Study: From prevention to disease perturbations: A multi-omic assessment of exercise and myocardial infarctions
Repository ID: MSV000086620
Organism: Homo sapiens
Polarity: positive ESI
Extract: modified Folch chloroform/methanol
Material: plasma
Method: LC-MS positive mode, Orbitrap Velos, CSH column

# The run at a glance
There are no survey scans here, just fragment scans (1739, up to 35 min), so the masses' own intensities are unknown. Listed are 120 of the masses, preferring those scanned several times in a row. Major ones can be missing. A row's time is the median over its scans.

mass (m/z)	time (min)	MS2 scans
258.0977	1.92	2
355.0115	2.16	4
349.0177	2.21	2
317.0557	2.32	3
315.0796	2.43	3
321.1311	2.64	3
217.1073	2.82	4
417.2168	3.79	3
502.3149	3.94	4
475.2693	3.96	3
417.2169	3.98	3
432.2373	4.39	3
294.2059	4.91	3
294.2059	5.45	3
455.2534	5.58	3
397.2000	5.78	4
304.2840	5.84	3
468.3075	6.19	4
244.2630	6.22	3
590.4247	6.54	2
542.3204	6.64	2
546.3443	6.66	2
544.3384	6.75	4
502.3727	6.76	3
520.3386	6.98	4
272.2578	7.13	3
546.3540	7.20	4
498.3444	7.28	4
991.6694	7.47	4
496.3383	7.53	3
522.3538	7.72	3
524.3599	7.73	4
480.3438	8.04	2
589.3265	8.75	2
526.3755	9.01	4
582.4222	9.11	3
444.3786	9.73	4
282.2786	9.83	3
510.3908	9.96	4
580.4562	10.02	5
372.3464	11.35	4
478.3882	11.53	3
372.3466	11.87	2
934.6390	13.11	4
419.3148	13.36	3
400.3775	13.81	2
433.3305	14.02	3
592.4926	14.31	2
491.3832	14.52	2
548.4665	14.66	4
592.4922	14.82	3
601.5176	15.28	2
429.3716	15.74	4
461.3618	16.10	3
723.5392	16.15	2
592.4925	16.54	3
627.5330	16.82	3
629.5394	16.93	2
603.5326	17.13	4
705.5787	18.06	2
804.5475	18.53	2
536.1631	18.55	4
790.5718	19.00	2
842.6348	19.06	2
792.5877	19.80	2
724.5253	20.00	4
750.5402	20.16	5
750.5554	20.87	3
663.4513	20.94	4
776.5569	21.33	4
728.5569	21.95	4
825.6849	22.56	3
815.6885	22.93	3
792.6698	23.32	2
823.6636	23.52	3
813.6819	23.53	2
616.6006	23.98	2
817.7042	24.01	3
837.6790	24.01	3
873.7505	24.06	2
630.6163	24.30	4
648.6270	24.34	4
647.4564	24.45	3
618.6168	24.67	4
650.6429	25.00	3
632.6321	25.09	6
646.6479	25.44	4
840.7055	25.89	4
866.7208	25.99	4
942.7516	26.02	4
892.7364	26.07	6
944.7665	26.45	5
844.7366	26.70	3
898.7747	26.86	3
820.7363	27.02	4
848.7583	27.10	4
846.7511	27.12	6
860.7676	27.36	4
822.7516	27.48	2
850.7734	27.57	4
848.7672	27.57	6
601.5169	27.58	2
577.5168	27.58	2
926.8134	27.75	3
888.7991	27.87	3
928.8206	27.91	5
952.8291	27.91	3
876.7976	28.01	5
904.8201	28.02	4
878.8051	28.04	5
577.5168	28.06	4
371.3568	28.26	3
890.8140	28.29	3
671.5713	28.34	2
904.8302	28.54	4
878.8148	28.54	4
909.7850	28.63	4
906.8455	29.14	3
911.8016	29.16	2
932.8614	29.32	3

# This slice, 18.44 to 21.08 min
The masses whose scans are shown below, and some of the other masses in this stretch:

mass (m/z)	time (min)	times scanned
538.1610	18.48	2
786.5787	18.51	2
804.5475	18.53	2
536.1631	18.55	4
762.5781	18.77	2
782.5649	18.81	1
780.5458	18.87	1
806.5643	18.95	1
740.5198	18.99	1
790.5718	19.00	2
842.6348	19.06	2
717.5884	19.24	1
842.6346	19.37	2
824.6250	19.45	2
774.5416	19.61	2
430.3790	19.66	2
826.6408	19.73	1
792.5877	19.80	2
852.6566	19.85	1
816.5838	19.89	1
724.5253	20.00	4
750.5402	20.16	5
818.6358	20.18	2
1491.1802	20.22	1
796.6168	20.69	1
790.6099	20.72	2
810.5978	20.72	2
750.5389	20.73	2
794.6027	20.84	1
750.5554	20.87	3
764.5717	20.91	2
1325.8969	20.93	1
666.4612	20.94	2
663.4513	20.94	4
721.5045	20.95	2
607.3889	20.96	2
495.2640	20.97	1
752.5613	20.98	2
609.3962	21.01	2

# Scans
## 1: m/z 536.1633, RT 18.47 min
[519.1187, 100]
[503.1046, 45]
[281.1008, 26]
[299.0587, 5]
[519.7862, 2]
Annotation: Reads as siloxane background ion. This scan alone may not settle the call. (p = 0.93)

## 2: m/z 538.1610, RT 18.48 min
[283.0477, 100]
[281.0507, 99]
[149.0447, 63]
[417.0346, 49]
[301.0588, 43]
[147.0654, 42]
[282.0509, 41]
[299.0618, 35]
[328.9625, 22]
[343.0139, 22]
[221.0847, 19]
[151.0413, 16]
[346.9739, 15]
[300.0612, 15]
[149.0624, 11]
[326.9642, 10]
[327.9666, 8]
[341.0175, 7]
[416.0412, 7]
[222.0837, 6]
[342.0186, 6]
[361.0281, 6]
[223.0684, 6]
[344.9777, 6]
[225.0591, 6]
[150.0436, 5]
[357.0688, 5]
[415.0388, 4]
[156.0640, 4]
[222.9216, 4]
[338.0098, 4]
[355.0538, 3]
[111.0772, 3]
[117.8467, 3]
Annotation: Fragments with one fitting formula: 149.0447 C5H9O5+, 147.0654 C6H11O4+.

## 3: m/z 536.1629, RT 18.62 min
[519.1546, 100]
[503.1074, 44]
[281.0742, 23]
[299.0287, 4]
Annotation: Reads as siloxane background ion. This scan alone may not settle the call. (p = 0.93)

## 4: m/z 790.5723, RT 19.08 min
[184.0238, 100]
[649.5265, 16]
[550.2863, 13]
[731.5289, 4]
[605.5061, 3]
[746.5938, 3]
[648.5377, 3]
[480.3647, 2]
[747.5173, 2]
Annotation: Tentative composition C46H81NO7P+.

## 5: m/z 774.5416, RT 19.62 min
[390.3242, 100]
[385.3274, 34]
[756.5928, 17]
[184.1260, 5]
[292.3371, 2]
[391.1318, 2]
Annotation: The ion is C45H77NO7P+. (p = 0.97) Class: Glycerophospholipids. This scan alone may not settle the call.

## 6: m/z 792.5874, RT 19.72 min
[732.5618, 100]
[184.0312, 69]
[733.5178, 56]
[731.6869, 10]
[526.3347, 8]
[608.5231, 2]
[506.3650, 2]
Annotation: Tentative composition C46H83NO7P+. This scan alone may not settle the call. (p = 0.70).
Peaks:
- 733.5178 C43H74O7P+ (C3H9N lost)

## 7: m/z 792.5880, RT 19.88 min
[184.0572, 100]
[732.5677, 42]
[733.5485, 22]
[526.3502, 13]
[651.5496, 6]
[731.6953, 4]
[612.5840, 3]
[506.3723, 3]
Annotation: Tentative composition C46H83NO7P+.

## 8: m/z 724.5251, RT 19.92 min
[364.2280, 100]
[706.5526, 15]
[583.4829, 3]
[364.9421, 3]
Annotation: Tentative composition C41H75NO7P+. (p = 0.68). Class: Glycerophospholipids.
Peaks:
- 364.2280 C24H30NO2+

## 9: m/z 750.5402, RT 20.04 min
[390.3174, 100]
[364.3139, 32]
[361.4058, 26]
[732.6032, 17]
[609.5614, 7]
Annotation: Tentative composition C43H77NO7P+. This scan alone may not settle the call.

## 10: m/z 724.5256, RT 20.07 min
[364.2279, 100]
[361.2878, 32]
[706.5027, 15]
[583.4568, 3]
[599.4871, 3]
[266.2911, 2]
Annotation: Tentative composition C41H75NO7P+. (p = 0.61).
Peaks:
- 364.2279 C24H30NO2+
- 361.2878 C27H37+

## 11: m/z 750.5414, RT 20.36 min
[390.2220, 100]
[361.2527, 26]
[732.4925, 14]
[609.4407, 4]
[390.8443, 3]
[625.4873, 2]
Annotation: Tentative composition C43H77NO7P+.

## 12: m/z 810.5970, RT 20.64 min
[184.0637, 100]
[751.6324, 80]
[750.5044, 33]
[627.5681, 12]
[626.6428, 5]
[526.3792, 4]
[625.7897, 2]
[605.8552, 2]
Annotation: Tentative composition C46H85NO8P+.

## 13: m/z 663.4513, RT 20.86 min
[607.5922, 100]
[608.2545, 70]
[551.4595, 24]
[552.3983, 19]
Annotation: The ion is C42H64O4P+. This scan alone may not settle the call. Much of the strong signal is not assigned to this ion.

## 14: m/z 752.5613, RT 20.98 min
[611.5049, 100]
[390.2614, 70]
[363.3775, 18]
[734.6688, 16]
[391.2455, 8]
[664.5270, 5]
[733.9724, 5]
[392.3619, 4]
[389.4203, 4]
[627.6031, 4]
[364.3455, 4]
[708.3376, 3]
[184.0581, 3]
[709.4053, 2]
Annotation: Ranked ion formulas (unconfirmed): C41H79NNaO9+, score 0.10.

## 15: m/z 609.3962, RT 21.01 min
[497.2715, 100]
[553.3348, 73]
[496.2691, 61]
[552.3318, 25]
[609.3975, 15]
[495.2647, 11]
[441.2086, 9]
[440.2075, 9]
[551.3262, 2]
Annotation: Tentative composition C38H56O4P+. What was isolated is the M+2 isotope of that ion.

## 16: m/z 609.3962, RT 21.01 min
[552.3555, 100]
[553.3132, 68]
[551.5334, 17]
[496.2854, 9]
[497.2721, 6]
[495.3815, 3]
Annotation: Tentative composition C38H56O4P+. What was isolated is the M+2 isotope of that ion.

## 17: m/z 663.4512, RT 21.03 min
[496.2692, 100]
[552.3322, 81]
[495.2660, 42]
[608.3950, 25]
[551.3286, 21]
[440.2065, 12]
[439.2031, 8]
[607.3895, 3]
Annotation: Likely Tris(2,4-di-tert-butylphenyl)phosphate, CC(C)(C)c1ccc(OP(=O)(Oc2ccc(C(C)(C)C)cc2C(C)(C)C)Oc2ccc(C(C)(C)C)cc2C(C)(C)C)c(C(C)(C)C)c1 (C42H63O4P, [M+H]+).

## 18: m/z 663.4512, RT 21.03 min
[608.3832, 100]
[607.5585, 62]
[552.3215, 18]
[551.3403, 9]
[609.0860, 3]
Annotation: The ion is C42H64O4P+. This scan alone may not settle the call. Much of the strong signal is not assigned to this ion.

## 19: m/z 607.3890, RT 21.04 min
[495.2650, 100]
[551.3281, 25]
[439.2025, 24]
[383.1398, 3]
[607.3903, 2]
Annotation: Likely formula C38H55O4P ([M+H]+, ion C38H56O4P+). (p = 0.88). Class: Organic phosphoric acids and derivatives.
Peaks:
- 607.3903 C38H56O4P+ (precursor)
- 551.3281 C34H48O4P+ (C4H8 lost)
- 495.2650 C30H40O4P+ (C8H16 lost)
- 439.2025 C26H32O4P+ (C12H24 lost)
Candidates for C38H55O4P [M+H]+, with the chance of each:
- 0.16 CC(C)(C)c1ccc(OP(=O)(Oc2ccc(C(C)(C)C)cc2C(C)(C)C)Oc2ccc(C(C)(C)C)cc2C(C)(C)C)cc1 (in silico)
- 0.04 (2-tert-butylphenyl) bis(2,4-ditert-butylphenyl) phosphate, CC(C)(C)c1ccc(OP(=O)(Oc2ccccc2C(C)(C)C)Oc2ccc(C(C)(C)C)cc2C(C)(C)C)c(C(C)(C)C)c1
- 0.80 not listed

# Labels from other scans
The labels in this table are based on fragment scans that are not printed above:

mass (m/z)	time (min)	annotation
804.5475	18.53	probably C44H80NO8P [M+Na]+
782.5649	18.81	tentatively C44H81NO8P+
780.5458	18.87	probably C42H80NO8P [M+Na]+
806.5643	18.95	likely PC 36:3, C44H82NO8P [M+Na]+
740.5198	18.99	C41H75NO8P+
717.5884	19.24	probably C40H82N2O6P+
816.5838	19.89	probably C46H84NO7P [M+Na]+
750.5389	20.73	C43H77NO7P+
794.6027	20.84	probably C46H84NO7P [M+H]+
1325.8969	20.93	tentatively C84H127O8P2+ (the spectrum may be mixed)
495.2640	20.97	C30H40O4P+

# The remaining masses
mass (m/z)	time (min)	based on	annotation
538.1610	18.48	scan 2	not assigned
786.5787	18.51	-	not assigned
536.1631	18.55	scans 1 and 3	probably a siloxane background ion
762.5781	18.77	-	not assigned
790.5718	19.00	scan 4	tentatively C46H81NO7P+
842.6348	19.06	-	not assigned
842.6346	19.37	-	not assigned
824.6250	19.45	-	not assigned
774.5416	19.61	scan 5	probably C45H77NO7P+
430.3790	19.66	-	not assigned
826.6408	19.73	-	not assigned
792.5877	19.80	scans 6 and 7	tentatively C46H83NO7P+
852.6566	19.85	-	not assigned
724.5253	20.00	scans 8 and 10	tentatively C41H75NO7P+
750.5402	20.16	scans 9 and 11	tentatively C43H77NO7P+
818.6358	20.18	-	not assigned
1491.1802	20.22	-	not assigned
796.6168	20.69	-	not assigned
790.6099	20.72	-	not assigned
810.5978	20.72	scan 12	tentatively C46H85NO8P+
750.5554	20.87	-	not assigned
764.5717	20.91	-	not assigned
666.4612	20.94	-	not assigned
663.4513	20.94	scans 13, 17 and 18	likely Tris(2,4-di-tert-butylphenyl)phosphate, C42H63O4P [M+H]+, usually a lab contaminant
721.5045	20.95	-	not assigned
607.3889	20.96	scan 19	probably C38H55O4P [M+H]+
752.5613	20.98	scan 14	not assigned
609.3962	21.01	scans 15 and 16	perhaps an isotope peak of C38H56O4P+